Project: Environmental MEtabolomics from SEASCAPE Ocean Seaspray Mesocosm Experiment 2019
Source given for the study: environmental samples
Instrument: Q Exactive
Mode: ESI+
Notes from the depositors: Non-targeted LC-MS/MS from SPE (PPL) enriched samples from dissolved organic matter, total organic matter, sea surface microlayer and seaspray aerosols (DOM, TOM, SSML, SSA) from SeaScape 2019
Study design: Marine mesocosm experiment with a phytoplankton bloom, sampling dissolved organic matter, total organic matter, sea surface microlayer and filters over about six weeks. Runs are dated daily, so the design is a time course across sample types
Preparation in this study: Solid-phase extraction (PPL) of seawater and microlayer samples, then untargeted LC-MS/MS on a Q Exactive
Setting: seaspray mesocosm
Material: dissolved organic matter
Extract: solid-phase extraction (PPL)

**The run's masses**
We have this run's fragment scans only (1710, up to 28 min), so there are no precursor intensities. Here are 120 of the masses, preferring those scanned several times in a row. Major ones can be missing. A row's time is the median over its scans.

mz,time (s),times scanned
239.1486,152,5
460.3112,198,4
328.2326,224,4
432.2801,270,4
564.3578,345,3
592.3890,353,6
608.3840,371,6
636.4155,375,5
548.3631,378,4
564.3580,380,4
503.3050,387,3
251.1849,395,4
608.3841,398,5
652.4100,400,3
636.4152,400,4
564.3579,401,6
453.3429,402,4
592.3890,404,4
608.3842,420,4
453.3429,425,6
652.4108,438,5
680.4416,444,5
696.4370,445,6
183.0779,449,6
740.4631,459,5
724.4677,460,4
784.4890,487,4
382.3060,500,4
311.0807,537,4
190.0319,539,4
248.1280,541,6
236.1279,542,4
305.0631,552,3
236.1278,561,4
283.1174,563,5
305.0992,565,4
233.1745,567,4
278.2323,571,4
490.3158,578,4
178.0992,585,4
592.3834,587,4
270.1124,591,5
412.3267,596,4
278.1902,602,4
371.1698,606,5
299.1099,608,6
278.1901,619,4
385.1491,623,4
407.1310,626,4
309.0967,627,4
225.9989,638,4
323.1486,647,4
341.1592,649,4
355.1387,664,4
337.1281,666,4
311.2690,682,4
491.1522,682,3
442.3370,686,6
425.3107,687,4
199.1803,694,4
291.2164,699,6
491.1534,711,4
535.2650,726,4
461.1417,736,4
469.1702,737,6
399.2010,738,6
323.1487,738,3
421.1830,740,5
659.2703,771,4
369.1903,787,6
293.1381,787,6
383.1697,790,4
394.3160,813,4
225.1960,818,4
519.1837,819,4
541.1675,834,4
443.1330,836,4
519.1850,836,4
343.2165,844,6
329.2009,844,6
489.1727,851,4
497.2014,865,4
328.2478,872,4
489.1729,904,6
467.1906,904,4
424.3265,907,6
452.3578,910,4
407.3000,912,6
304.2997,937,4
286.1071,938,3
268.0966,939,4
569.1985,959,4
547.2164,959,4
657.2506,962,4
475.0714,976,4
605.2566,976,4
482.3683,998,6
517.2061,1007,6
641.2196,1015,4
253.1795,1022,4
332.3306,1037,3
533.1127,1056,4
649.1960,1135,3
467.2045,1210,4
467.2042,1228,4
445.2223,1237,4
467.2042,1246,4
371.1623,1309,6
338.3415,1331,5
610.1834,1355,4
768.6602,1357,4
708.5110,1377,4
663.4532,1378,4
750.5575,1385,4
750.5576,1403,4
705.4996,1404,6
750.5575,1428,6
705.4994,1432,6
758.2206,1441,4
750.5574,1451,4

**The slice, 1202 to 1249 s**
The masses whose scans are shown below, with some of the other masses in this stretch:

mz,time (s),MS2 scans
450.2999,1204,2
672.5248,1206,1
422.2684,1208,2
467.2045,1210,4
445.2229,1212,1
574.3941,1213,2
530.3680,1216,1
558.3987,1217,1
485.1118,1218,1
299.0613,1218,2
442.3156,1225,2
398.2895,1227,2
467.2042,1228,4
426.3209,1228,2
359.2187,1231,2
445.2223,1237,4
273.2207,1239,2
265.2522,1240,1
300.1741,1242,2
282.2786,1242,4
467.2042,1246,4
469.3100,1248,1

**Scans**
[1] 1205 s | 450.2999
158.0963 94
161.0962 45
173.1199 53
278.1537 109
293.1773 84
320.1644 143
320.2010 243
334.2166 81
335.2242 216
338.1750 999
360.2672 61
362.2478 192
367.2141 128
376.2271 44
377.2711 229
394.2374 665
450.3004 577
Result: Ion C29H40NO3+, likely [M+H]+ of C29H39NO3; structure open. Confidence 0.73.
Peak formulas, by exact mass: 158.0963 = C11H12N+; 161.0962 = C11H13O+; 278.1537 = C19H20NO+; 320.1644 = C21H22NO2+; 320.2010 = C22H26NO+; 334.2166 = C23H28NO+; 335.2242 = C23H29NO+•; 338.1750 = C21H24NO3+; 360.2672 = C26H34N+ (loss of C3H6O3); 362.2478 = C25H32NO+ (loss of C4H8O2); 367.2141 = C23H29NO3+•; 376.2271 = C25H30NO2+ (loss of C4H10O); 377.2711 = C26H35NO+•; 394.2374 = C25H32NO3+ (loss of C4H8); 450.3004 = C29H40NO3+ (precursor)

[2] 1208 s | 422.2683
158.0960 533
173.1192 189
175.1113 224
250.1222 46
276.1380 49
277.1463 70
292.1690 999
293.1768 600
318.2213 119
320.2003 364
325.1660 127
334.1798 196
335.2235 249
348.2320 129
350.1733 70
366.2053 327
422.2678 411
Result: Ion C27H36NO3+, likely [M+H]+ of C27H35NO3; structure open. Confidence 0.70.
Peak formulas, by exact mass: 158.0960 = C11H12N+; 173.1192 = C12H15N+•; 175.1113 = C12H15O+; 250.1222 = C17H16NO+; 276.1380 = C19H18NO+; 292.1690 = C20H22NO+; 293.1768 = C20H23NO+•; 318.2213 = C23H28N+; 320.2003 = C22H26NO+; 325.1660 = C20H23NO3+•; 334.1798 = C22H24NO2+ (loss of C5H12O); 335.2235 = C23H29NO+•; 348.2320 = C24H30NO+ (loss of C3H6O2); 350.1733 = C22H24NO3+ (loss of C5H12); 366.2053 = C23H28NO3+ (loss of C4H8); 422.2678 = C27H36NO3+ (precursor)

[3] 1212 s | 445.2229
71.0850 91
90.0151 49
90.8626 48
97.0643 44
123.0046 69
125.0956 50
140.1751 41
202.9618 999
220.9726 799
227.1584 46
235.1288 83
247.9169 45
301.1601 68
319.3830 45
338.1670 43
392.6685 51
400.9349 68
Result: [M+Na]+ of C20H38O7S; best candidate, uncertain: Docusate, CCCCC(CC)COC(=O)CC(C(=O)OCC(CC)CCCC)S(=O)(=O)O. Confidence 0.69. Class: Fatty Acyls.
Possible structures for C20H38O7S [M+Na]+ (probability): Docusate, CCCCC(CC)COC(=O)CC(C(=O)OCC(CC)CCCC)S(=O)(=O)O: 0.69; something else: 0.31
Peak formulas, by exact mass: 71.0850 = C5H11+; 97.0643 = C6H9O+; 123.0046 = C4H4NaO3+; 125.0956 = C8H13O+; 202.9618 = C4H4NaO6S+; 220.9726 = C4H6NaO7S+

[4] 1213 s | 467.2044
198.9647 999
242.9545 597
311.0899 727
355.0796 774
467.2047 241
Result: Elutes with scan 3, and the two masses fit one molecule, C20H38O7S, as [M+Na]+ there and [M+2Na-H]+ here. Going by this scan only: Formula candidates: C19H35N2O9S+ 0.24.

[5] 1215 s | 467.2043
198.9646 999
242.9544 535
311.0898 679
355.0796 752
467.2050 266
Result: Elutes with scan 3, and together they fit one molecule, C20H38O7S, as [M+Na]+ there and [M+2Na-H]+ here. Going by this scan only: Formula candidates: C19H35N2O9S+ 0.19.

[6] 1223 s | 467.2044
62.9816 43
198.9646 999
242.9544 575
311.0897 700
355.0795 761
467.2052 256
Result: Formula candidates: C19H35N2O9S+ 0.21.

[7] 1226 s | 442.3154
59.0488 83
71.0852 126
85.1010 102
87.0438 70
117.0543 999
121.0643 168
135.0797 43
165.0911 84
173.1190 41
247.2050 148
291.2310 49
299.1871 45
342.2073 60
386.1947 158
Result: Tentatively CCCCCCCCCc1ccc(OCCOCCOCCOCC(=O)OC)cc1 or a related isomer (C24H40O6, [M+NH4]+). Confidence 0.52. Class: Phenol ethers.
Possible structures for C24H40O6 [M+NH4]+ (probability): CCCCCCCCCc1ccc(OCCOCCOCCOCC(=O)OC)cc1: 0.43; CCCCCCC(C)(C)c1ccc(OCCOCCOCCOCC(=O)OC)cc1 (in silico): 0.04; something else: 0.53
Peak formulas, by exact mass: 59.0488 = C3H7O+; 71.0852 = C5H11+; 85.1010 = C6H13+; 87.0438 = C4H7O2+; 117.0543 = C5H9O3+; 121.0643 = C8H9O+; 135.0797 = C9H11O+; 165.0911 = C10H13O2+; 247.2050 = C17H27O+; 291.2310 = C19H31O2+

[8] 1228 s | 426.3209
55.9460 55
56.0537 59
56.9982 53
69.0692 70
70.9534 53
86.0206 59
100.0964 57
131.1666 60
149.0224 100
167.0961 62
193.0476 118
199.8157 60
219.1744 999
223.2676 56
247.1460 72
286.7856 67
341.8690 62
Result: Ion formula C24H44NO5+; adduct and structure open. Confidence 0.95.
Peak formulas, by exact mass: 69.0692 = C5H9+; 149.0224 = C8H5O3+; 219.1744 = C15H23O+

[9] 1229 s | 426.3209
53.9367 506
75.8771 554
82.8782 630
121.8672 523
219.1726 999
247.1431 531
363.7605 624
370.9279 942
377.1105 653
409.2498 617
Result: Ion formula probably C24H44NO5+.

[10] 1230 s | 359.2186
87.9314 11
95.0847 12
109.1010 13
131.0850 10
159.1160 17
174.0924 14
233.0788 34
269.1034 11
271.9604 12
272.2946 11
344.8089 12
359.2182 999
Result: Ion formula probably C20H32NaO4+. Confidence 0.81.
Possible structures for C20H32O4 [M+Na]+ (probability): CC1=CCC2(C(C)C)CCC(C)(O2)C2CCC(C)(O2)C(O)CC1=O: 0.13; CC1=CCCC2(C)OC2CC2(C(C)C)CCC(C)(O2)C(O)CC1=O: 0.07; something else: 0.80
Peak formulas, by exact mass: 95.0847 = C7H11+; 109.1010 = C8H13+; 131.0850 = C10H11+; 159.1160 = C12H15+; 233.0788 = C11H14NaO4+; 359.2182 = C20H32NaO4+ (precursor)

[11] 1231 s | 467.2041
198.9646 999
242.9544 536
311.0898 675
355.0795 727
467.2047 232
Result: Formula candidates: C19H35N2O9S+ 0.18.

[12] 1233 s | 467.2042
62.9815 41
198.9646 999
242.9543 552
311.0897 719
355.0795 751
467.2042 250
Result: Formula candidates: C19H35N2O9S+ 0.16.

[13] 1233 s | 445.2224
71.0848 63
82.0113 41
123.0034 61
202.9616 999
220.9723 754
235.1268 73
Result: [M+Na]+ of C20H38O7S, probably Docusate, CCCCC(CC)COC(=O)CC(C(=O)OCC(CC)CCCC)S(=O)(=O)O. Confidence 0.71. Class: Fatty Acyls.
Possible structures for C20H38O7S [M+Na]+ (probability): Docusate, CCCCC(CC)COC(=O)CC(C(=O)OCC(CC)CCCC)S(=O)(=O)O: 0.71; something else: 0.29
Peak formulas, by exact mass: 71.0848 = C5H11+; 202.9616 = C4H4NaO6S+; 220.9723 = C4H6NaO7S+

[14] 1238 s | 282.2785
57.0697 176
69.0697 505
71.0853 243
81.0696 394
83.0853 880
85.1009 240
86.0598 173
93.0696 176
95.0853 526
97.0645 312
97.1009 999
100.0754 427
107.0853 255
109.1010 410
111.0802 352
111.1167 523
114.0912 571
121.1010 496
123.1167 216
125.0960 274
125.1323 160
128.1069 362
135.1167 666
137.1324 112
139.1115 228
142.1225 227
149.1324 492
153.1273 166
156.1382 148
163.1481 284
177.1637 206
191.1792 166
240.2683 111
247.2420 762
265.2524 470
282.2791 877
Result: A weak lead: FA 18:1 amide, C18H35NO, [M+H]+. Confidence 0.52.
Peak formulas, by exact mass: 57.0697 = C4H9+; 69.0697 = C5H9+; 71.0853 = C5H11+; 81.0696 = C6H9+; 83.0853 = C6H11+; 85.1009 = C6H13+; 86.0598 = C4H8NO+; 93.0696 = C7H9+; 95.0853 = C7H11+; 97.0645 = C6H9O+; 97.1009 = C7H13+; 100.0754 = C5H10NO+; 107.0853 = C8H11+; 109.1010 = C8H13+; 111.0802 = C7H11O+; 111.1167 = C8H15+; 114.0912 = C6H12NO+; 121.1010 = C9H13+; 123.1167 = C9H15+; 125.0960 = C8H13O+; 125.1323 = C9H17+; 128.1069 = C7H14NO+; 135.1167 = C10H15+; 137.1324 = C10H17+; 139.1115 = C9H15O+; 142.1225 = C8H16NO+; 149.1324 = C11H17+; 153.1273 = C10H17O+; 156.1382 = C9H18NO+; 240.2683 = C16H34N+ (loss of C2H2O); 247.2420 = C18H31+ (loss of H2O + NH3); 265.2524 = C18H33O+ (loss of NH3); 282.2791 = C18H36NO+ (precursor)

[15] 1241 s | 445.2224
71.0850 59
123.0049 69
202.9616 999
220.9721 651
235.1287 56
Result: [M+Na]+ of C20H38O7S, probably Docusate, CCCCC(CC)COC(=O)CC(C(=O)OCC(CC)CCCC)S(=O)(=O)O. Confidence 0.70. Class: Fatty Acyls.
Possible structures for C20H38O7S [M+Na]+ (probability): Docusate, CCCCC(CC)COC(=O)CC(C(=O)OCC(CC)CCCC)S(=O)(=O)O: 0.70; something else: 0.30
Peak formulas, by exact mass: 71.0850 = C5H11+; 123.0049 = C4H4NaO3+; 202.9616 = C4H4NaO6S+; 220.9721 = C4H6NaO7S+

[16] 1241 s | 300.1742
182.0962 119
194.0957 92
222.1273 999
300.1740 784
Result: Ion formula C22H22N+; adduct and structure open. Confidence 0.99.
Peak formulas, by exact mass: 182.0962 = C13H12N+; 194.0957 = C14H12N+; 222.1273 = C16H16N+ (loss of C6H6); 300.1740 = C22H22N+ (precursor)

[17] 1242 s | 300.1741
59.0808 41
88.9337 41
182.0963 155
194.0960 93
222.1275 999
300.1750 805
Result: Ion C22H22N+, likely [M+H]+ of C22H21N; structure open. Confidence 0.85.
Peak formulas, by exact mass: 182.0963 = C13H12N+; 194.0960 = C14H12N+; 222.1275 = C16H16N+ (loss of C6H6); 300.1750 = C22H22N+ (precursor)

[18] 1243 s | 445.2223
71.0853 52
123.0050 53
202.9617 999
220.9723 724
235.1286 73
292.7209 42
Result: [M+Na]+ of C20H38O7S, probably Docusate, CCCCC(CC)COC(=O)CC(C(=O)OCC(CC)CCCC)S(=O)(=O)O. Confidence 0.70. Class: Fatty Acyls.
Possible structures for C20H38O7S [M+Na]+ (probability): Docusate, CCCCC(CC)COC(=O)CC(C(=O)OCC(CC)CCCC)S(=O)(=O)O: 0.70; something else: 0.30
Peak formulas, by exact mass: 71.0853 = C5H11+; 123.0050 = C4H4NaO3+; 202.9617 = C4H4NaO6S+; 220.9723 = C4H6NaO7S+

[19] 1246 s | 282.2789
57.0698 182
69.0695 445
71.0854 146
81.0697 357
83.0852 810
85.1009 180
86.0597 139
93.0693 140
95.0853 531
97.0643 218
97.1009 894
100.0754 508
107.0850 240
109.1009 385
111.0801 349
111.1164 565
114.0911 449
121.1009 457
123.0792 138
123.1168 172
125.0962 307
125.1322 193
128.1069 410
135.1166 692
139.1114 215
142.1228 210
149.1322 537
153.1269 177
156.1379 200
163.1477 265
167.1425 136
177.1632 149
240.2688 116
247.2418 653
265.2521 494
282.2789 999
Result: A weak lead: FA 18:1 amide, C18H35NO, [M+H]+. Confidence 0.52.
Peak formulas, by exact mass: 57.0698 = C4H9+; 69.0695 = C5H9+; 71.0854 = C5H11+; 81.0697 = C6H9+; 83.0852 = C6H11+; 85.1009 = C6H13+; 86.0597 = C4H8NO+; 93.0693 = C7H9+; 95.0853 = C7H11+; 97.0643 = C6H9O+; 97.1009 = C7H13+; 100.0754 = C5H10NO+; 107.0850 = C8H11+; 109.1009 = C8H13+; 111.0801 = C7H11O+; 111.1164 = C8H15+; 114.0911 = C6H12NO+; 121.1009 = C9H13+; 123.0792 = C8H11O+; 123.1168 = C9H15+; 125.0962 = C8H13O+; 125.1322 = C9H17+; 128.1069 = C7H14NO+; 135.1166 = C10H15+; 139.1114 = C9H15O+; 142.1228 = C8H16NO+; 149.1322 = C11H17+; 153.1269 = C10H17O+; 156.1379 = C9H18NO+; 167.1425 = C11H19O+; 240.2688 = C16H34N+ (loss of C2H2O); 247.2418 = C18H31+ (loss of H2O + NH3); 265.2521 = C18H33O+ (loss of NH3); 282.2789 = C18H36NO+ (precursor)

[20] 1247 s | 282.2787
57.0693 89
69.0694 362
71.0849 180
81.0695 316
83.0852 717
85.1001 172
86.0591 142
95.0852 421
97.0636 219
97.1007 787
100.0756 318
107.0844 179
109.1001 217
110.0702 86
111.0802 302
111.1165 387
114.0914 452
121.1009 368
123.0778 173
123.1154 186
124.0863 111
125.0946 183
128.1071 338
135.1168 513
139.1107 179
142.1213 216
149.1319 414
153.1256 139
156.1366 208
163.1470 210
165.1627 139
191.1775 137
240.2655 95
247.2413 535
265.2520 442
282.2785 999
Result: A weak lead: FA 18:1 amide, C18H35NO, [M+H]+. Confidence 0.51.
Peak formulas, by exact mass: 57.0693 = C4H9+; 69.0694 = C5H9+; 71.0849 = C5H11+; 81.0695 = C6H9+; 83.0852 = C6H11+; 85.1001 = C6H13+; 86.0591 = C4H8NO+; 95.0852 = C7H11+; 97.0636 = C6H9O+; 97.1007 = C7H13+; 100.0756 = C5H10NO+; 107.0844 = C8H11+; 109.1001 = C8H13+; 111.0802 = C7H11O+; 111.1165 = C8H15+; 114.0914 = C6H12NO+; 121.1009 = C9H13+; 128.1071 = C7H14NO+; 135.1168 = C10H15+; 139.1107 = C9H15O+; 149.1319 = C11H17+; 165.1627 = C12H21+; 247.2413 = C18H31+ (loss of H2O + NH3); 265.2520 = C18H33O+ (loss of NH3); 282.2785 = C18H36NO+ (precursor)

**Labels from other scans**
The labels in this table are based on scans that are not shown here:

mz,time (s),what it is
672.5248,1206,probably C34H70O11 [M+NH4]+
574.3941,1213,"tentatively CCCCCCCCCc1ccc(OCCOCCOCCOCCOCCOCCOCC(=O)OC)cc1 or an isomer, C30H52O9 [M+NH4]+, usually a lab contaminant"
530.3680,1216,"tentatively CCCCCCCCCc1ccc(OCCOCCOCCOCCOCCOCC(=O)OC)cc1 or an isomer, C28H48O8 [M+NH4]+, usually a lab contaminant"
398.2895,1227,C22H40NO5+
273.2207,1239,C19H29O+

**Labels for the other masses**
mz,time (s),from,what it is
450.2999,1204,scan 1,probably C29H39NO3 [M+H]+
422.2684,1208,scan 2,probably C27H35NO3 [M+H]+
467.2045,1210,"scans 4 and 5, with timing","probably [M+2Na-H]+ of the molecule that gives 445.2229 (tentatively Docusate), usually a lab contaminant"
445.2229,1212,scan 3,"tentatively Docusate, C20H38O7S [M+Na]+, usually a lab contaminant"
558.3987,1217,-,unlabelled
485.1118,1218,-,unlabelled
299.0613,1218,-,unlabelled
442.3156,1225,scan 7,"tentatively CCCCCCCCCc1ccc(OCCOCCOCCOCC(=O)OC)cc1 or an isomer, C24H40O6 [M+NH4]+, usually a lab contaminant"
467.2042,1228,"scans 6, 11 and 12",unlabelled
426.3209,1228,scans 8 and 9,C24H44NO5+
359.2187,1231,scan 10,tentatively C20H32NaO4+
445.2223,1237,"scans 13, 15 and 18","likely Docusate, C20H38O7S [M+Na]+, usually a lab contaminant"
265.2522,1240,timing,"probably [M+H-NH3]+ of the molecule that gives 282.2786 (tentatively FA 18:1 amide), usually a lab contaminant"
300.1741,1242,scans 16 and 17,probably C22H21N [M+H]+
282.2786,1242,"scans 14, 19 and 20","tentatively FA 18:1 amide, C18H35NO [M+H]+, usually a lab contaminant"
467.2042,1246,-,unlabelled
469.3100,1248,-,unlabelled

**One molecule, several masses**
- At 1212 s, 2 masses probably come from one molecule, tentatively Docusate (C20H38O7S), usually a lab contaminant: 445.2229 [M+Na]+ and 467.2045 [M+2Na-H]+.
- At 1242 s, 2 masses probably come from one molecule, tentatively FA 18:1 amide (C18H35NO), usually a lab contaminant: 282.2786 [M+H]+ and 265.2522 [M+H-NH3]+.